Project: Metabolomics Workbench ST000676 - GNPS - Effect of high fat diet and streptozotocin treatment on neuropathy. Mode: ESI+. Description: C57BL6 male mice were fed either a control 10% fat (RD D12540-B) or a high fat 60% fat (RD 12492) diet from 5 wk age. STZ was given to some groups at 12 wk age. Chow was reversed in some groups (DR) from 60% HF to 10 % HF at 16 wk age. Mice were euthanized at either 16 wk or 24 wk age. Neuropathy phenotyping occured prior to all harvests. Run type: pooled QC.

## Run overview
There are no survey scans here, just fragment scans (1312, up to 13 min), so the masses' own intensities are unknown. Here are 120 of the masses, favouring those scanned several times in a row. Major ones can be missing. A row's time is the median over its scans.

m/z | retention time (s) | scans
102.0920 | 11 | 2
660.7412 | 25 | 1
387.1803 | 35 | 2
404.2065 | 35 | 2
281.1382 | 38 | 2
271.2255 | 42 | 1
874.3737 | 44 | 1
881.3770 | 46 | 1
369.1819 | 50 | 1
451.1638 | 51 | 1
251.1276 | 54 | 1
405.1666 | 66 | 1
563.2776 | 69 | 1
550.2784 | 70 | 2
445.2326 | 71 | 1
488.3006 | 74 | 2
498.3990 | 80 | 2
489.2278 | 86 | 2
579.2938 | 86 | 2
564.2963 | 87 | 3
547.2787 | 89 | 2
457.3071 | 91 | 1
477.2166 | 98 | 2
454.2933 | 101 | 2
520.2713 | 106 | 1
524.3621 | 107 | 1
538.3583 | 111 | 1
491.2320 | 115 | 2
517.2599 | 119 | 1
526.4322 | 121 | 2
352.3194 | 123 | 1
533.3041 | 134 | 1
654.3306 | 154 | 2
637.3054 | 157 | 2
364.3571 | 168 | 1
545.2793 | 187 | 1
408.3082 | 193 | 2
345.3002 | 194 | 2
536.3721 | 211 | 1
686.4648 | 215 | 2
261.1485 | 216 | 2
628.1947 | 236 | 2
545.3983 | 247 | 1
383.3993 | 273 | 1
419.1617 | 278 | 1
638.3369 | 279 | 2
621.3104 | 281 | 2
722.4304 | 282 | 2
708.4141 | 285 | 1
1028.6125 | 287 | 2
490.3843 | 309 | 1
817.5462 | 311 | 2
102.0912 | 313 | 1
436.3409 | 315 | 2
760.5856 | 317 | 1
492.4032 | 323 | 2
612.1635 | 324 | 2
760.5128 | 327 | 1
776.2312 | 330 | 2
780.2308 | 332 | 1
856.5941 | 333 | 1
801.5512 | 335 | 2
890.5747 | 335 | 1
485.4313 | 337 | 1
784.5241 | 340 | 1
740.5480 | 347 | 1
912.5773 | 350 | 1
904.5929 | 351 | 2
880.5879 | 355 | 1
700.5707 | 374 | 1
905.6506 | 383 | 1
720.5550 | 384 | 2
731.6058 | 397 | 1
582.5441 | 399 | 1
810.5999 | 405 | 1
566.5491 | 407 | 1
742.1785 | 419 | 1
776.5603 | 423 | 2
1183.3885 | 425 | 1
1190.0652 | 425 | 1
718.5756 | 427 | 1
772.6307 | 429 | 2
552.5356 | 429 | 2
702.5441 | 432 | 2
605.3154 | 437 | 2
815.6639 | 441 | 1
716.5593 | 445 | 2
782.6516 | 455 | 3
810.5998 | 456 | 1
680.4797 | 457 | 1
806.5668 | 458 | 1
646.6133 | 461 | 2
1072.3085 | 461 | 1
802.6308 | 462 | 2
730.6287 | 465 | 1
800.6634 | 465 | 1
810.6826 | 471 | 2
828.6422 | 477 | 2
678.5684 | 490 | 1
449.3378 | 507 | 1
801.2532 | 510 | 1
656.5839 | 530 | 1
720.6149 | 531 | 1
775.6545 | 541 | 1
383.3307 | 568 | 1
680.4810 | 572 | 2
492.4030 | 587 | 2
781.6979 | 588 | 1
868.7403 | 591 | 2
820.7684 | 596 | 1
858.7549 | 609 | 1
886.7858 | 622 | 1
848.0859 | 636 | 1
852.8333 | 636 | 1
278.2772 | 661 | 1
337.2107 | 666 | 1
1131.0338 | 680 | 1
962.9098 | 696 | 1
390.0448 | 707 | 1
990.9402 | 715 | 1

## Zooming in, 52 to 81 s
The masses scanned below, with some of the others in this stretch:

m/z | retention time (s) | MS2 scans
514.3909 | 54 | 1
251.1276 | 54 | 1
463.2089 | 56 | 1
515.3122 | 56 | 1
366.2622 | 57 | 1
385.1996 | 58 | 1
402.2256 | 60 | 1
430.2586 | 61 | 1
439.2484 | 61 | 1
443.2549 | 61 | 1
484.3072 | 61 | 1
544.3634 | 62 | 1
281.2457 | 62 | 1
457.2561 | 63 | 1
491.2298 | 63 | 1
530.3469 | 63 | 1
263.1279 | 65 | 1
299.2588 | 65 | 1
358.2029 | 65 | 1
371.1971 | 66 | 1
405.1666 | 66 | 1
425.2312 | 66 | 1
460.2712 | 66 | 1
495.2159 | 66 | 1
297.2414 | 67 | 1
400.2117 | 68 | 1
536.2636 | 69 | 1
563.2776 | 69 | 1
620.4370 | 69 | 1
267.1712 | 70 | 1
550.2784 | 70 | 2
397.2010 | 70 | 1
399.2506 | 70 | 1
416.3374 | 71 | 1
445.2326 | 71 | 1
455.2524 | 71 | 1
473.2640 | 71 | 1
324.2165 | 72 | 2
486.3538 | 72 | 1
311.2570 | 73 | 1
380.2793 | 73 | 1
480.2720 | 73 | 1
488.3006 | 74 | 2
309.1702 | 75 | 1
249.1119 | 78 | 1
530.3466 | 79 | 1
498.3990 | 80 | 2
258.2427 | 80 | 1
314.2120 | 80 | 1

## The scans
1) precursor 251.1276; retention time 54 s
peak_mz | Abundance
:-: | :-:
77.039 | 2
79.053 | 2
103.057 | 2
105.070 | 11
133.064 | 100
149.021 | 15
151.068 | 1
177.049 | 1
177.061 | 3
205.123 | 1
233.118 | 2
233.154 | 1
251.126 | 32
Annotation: Tentative composition C14H19O4+. Estimated probability 0.81. Class: Benzene and substituted derivatives.
Peak assignments: 105.070 C8H9+; 133.064 C9H9O+; 251.126 C14H19O4+ (precursor)

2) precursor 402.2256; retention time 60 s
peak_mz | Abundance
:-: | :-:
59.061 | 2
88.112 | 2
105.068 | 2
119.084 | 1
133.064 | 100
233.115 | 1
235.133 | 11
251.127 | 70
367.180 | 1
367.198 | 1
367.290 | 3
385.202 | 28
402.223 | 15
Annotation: Tentative composition C23H32NO5+. Estimated probability 0.67.
Peak assignments: 133.064 C9H9O+; 235.133 C14H19O3+; 251.127 C14H19O4+; 385.202 C23H29O5+ loss of NH3; 402.223 C23H32NO5+ (precursor)

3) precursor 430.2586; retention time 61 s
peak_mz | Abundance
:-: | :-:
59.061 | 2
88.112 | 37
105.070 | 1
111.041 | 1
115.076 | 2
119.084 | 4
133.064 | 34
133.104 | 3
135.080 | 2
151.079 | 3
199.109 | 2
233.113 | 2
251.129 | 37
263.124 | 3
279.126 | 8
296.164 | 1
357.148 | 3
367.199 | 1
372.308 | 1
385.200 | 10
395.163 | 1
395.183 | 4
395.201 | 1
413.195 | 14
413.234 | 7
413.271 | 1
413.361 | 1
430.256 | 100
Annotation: Mass differences fit C2H7N to 385.200. Small ions: 88.112 C5H14N+. No formula scored well. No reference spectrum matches.

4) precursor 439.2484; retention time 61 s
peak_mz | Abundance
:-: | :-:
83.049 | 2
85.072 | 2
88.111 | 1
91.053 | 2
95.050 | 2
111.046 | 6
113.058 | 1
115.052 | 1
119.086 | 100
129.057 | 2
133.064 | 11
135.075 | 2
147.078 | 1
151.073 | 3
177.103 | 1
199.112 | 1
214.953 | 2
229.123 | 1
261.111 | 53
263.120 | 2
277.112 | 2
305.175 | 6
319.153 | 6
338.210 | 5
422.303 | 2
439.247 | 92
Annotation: Tentative composition C27H35O5+. Estimated probability 0.57.
Peak assignments: 119.086 C9H11+; 133.064 C9H9O+; 261.111 C15H17O4+; 305.175 C18H25O4+; 319.153 C18H23O5+; 439.247 C27H35O5+ (precursor)

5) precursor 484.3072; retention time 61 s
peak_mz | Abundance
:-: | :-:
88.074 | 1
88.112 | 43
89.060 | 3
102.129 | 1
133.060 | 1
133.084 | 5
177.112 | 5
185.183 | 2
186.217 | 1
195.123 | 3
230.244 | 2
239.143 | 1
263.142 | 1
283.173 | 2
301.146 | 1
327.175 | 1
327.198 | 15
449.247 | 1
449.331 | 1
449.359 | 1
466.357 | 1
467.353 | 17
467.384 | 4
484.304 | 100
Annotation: Small ions: 89.060 C4H9O2+, 88.112 C5H14N+. No formula scored well. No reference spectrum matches.

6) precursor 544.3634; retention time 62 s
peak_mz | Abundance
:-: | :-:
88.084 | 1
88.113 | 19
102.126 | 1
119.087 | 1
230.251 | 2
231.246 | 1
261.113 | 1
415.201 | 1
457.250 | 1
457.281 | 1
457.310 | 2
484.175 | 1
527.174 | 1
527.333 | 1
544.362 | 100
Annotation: Small ions: 88.113 C5H14N+. Ranked ion formulas (unconfirmed): C32H50NO6+ 0.44. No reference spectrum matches.

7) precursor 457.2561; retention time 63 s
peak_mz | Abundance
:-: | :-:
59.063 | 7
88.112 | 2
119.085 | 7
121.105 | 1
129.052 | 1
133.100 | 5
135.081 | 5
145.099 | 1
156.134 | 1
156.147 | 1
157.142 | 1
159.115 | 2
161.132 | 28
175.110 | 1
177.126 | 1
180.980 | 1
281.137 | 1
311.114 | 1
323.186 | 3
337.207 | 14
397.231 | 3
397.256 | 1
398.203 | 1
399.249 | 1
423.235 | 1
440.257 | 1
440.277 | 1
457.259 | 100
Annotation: Small ions: 161.132 C12H17+, 133.100 C10H13+, 119.085 C9H11+, 88.112 C5H14N+. No formula scored well. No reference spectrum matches.

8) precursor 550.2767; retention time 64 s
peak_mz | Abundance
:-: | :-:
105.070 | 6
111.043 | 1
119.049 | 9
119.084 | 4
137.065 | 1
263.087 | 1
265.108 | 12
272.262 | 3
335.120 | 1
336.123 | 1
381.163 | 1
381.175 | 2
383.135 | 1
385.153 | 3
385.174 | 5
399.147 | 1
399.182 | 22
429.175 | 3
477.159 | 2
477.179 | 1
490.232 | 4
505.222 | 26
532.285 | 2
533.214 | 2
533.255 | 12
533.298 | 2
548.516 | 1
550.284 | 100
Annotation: Small ions: 105.070 C8H9+. Ranked ion formulas (unconfirmed): C25H45NO10P+ 0.38. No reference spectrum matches.

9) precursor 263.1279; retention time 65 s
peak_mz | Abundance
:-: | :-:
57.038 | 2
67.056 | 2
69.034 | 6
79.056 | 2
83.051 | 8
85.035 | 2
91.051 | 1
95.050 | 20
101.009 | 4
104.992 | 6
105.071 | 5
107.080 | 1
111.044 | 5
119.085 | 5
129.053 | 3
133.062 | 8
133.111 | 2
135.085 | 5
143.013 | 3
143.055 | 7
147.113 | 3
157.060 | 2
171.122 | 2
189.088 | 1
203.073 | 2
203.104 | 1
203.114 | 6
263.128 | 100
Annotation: Ion formula C15H19O4+; adduct and structure open. A better scan would help confirm this.

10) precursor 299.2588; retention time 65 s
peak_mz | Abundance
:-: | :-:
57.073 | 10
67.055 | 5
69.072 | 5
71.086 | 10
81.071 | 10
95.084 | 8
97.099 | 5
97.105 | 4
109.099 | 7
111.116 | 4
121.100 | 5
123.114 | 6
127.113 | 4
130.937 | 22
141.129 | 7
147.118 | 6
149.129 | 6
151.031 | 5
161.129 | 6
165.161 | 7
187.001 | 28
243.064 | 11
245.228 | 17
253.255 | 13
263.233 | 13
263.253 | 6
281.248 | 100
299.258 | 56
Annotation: Ion formula C18H35O3+; adduct and structure open. A better scan would help confirm this.

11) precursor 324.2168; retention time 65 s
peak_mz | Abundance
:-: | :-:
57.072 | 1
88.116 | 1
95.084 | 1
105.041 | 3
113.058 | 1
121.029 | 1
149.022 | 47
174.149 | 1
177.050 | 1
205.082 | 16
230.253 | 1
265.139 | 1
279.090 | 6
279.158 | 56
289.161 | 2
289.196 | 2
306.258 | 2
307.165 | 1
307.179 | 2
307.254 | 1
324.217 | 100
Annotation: Ion formula C18H30NO4+; adduct and structure open. A better scan would help confirm this.

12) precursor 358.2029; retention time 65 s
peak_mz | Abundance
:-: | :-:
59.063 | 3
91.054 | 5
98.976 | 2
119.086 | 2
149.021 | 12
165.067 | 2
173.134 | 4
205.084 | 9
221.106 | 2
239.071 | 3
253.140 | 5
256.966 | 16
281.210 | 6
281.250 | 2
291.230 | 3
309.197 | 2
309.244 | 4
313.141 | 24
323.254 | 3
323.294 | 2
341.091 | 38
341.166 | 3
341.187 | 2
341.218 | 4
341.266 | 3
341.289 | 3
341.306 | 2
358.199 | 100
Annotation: Small ions: 119.086 C9H11+, 91.054 C7H7+. No formula scored well. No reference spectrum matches.

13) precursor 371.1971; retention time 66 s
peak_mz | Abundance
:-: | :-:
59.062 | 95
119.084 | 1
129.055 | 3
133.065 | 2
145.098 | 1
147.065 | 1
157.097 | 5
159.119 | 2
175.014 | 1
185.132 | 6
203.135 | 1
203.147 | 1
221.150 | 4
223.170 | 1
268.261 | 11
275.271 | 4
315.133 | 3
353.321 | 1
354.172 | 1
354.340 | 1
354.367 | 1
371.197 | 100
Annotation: Tentative composition C21H27N2O4+. This ion alone may not settle the call.

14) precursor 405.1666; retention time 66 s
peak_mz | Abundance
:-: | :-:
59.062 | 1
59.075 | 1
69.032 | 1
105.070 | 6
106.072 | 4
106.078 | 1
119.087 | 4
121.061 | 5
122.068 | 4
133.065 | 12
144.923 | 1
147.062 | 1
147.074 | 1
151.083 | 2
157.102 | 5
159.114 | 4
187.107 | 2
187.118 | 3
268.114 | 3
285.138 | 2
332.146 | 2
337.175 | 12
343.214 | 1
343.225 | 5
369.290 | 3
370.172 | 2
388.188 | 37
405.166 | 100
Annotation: Ion formula C23H26NaO5+; adduct and structure open. This ion alone may not settle the call.

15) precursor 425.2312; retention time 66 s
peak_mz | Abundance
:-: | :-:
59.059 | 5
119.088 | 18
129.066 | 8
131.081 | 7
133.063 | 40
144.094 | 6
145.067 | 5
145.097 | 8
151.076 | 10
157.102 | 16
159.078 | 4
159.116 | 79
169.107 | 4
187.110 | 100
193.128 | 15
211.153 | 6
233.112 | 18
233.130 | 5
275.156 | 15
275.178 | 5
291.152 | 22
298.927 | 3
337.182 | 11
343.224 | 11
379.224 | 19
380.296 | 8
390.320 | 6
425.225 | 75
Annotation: Mass differences fit CH2O2 to 379.224. Small ions: 159.116 C12H15+, 151.076 C9H11O2+, 145.097 C6H13N2O2+, 131.081 C5H11N2O2+. No formula scored well. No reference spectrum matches.

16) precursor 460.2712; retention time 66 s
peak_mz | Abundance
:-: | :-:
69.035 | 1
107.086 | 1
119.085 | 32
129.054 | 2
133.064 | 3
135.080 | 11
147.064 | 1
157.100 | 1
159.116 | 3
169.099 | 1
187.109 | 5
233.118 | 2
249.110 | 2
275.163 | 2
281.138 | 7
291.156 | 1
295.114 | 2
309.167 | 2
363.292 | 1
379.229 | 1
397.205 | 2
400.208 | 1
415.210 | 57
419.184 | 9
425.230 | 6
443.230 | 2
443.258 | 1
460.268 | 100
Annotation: Tentative composition C26H38NO6+. Estimated probability 0.59.
Peak assignments: 119.085 C9H11+; 133.064 C9H9O+; 135.080 C9H11O+; 159.116 C12H15+; 275.163 C17H23O3+; 281.138 C15H21O5+; 415.210 C24H31O6+ loss of C2H7N; 425.230 C26H33O5+ loss of H2O + NH3; 460.268 C26H38NO6+ (precursor)

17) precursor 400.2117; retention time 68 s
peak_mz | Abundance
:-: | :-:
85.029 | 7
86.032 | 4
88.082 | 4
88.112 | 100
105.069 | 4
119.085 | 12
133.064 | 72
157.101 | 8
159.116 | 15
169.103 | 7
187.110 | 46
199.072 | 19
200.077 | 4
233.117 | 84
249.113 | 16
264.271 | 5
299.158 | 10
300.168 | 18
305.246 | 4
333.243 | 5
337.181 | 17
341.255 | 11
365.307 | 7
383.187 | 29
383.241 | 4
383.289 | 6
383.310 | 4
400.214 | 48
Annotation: Ion formula C23H30NO5+; adduct and structure open. Estimated probability 0.99.
Peak assignments: 85.029 C4H5O2+; 105.069 C8H9+; 119.085 C9H11+; 133.064 C9H9O+; 157.101 C12H13+; 159.116 C12H15+; 187.110 C13H15O+; 233.117 C14H17O3+; 249.113 C17H15NO+•; 337.181 C22H25O3+ loss of CH5NO2; 400.214 C23H30NO5+ (precursor)

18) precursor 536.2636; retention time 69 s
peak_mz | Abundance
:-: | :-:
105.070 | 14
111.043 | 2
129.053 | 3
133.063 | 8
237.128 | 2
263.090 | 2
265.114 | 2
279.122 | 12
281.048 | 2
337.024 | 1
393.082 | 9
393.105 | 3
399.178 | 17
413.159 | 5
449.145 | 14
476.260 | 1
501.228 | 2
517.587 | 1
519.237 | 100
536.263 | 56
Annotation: Mass differences fit NH3 to 519.237. Small ions: 105.070 C8H9+. Ranked ion formulas (unconfirmed): C23H42N3O9S+ 0.44. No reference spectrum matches.

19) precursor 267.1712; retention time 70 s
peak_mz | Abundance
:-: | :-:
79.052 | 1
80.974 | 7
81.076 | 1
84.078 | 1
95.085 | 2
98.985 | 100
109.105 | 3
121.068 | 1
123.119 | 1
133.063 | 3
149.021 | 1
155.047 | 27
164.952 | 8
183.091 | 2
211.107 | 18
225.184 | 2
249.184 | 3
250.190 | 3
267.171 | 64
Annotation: Tentatively Tributyl phosphate, CCCCOP(=O)(OCCCC)OCCCC (C12H27O4P, [M+H]+). Estimated probability 0.63. Class: Organic phosphoric acids and derivatives. A better scan would help confirm this.
Chance of each structure for C12H27O4P [M+H]+: Tributyl phosphate, CCCCOP(=O)(OCCCC)OCCCC (0.63); Triisobutyl phosphate, CC(C)COP(=O)(OCC(C)C)OCC(C)C (0.05); not listed (0.32)
Peak assignments: 80.974 H2O3P+; 98.985 H4O4P+; 155.047 C4H12O4P+; 267.171 C12H28O4P+ (precursor)

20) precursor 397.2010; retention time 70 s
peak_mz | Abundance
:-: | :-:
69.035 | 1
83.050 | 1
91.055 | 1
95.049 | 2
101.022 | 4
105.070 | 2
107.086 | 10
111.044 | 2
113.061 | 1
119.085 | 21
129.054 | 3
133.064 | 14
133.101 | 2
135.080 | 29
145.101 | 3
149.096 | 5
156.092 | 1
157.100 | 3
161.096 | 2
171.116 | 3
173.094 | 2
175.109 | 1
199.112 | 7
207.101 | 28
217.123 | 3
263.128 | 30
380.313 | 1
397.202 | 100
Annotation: Tentative composition C24H29O5+. Estimated probability 0.58.
Chance of each structure for C24H30O6 [M+H-H2O]+: Dimethyldibenzylidene sorbitol, Cc1ccc(C2OC3COC(c4ccc(C)c(C)c4)OC3C(C(O)CO)O2)cc1C (0.10); Cc1cc(C)cc(C2OC3COC(c4cc(C)cc(C)c4)OC3C(C(O)CO)O2)c1 (0.03); not listed (0.87)
Peak assignments: 95.049 C6H7O+; 101.022 C4H5O3+; 105.070 C8H9+; 107.086 C8H11+; 111.044 C6H7O2+; 119.085 C9H11+; 129.054 C6H9O3+; 133.064 C9H9O+; 133.101 C10H13+; 135.080 C9H11O+; 145.101 C11H13+; 149.096 C10H13O+; 157.100 C12H13+; 161.096 C11H13O+; 171.116 C13H15+; 199.112 C14H15O+; 207.101 C12H15O3+; 217.123 C14H17O2+; 263.128 C15H19O4+; 397.202 C24H29O5+ (precursor)

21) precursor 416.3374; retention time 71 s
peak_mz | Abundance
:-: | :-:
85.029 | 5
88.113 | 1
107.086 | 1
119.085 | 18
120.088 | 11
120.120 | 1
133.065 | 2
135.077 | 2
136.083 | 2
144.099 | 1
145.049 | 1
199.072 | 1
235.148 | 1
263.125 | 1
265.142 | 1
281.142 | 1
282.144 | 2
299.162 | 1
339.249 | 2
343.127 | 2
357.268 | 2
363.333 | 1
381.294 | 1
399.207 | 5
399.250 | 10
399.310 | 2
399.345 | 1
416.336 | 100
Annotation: Ion formula C23H46NO5+; adduct and structure open.

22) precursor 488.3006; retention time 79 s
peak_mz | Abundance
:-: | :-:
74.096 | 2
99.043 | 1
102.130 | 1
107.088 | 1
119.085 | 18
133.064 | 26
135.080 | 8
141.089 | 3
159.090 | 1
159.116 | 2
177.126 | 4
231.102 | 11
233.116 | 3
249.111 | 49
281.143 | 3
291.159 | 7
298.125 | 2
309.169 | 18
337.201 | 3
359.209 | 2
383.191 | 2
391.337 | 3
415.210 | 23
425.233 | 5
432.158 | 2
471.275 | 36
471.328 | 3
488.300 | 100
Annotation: Tentative composition C28H42NO6+. Estimated probability 0.89.
Peak assignments: 119.085 C9H11+; 133.064 C9H9O+; 135.080 C9H11O+; 177.126 C12H17O+; 231.102 C14H15O3+; 233.116 C14H17O3+; 249.111 C14H17O4+; 291.159 C17H23O4+; 309.169 C17H25O5+; 337.201 C19H29O5+; 415.210 C24H31O6+ loss of C4H11N; 425.233 C26H33O5+; 471.275 C28H39O6+ loss of NH3; 488.300 C28H42NO6+ (precursor)

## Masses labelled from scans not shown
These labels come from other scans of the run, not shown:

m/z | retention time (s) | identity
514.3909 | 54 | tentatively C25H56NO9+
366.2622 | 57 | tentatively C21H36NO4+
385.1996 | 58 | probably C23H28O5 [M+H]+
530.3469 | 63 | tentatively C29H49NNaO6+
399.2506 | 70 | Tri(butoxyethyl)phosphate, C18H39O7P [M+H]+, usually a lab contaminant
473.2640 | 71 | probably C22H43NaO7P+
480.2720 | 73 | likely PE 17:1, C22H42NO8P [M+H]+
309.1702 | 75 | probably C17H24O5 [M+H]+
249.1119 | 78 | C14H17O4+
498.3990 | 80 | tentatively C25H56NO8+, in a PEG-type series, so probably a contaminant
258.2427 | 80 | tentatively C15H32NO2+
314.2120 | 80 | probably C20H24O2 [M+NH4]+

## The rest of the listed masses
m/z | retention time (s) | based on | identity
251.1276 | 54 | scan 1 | tentatively C14H19O4+
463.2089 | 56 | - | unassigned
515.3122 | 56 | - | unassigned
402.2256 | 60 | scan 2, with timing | probably [M+NH4]+ of the molecule that gives 385.1996 (C23H28O5)
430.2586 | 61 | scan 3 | unassigned
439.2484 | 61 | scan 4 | tentatively C27H35O5+
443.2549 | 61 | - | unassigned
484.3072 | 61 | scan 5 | unassigned
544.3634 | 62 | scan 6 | unassigned
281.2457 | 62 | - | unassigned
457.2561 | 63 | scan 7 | unassigned
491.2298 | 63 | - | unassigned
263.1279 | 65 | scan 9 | probably C15H19O4+
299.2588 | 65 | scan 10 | probably C18H35O3+
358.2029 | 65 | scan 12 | unassigned
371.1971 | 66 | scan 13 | tentatively C21H27N2O4+
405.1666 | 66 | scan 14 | probably C23H26NaO5+
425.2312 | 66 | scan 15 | unassigned
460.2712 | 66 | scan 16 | tentatively C26H38NO6+
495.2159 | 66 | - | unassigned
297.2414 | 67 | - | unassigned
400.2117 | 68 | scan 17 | C23H30NO5+
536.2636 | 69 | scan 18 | unassigned
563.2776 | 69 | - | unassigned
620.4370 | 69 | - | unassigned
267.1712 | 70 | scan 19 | tentatively Tributyl phosphate, C12H27O4P [M+H]+, usually a lab contaminant
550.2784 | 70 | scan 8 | unassigned
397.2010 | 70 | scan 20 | tentatively C24H29O5+
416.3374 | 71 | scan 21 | probably C23H46NO5+
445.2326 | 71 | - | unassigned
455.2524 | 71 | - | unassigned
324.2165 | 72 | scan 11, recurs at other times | probably C18H30NO4+ (perhaps background, or a peak's tail)
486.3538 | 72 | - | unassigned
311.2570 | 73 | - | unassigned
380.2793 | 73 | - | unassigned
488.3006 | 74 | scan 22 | tentatively C28H42NO6+
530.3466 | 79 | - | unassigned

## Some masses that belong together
- At 58 s, 2 masses probably come from one molecule, C23H28O5: 385.1996 [M+H]+ and 402.2256 [M+NH4]+.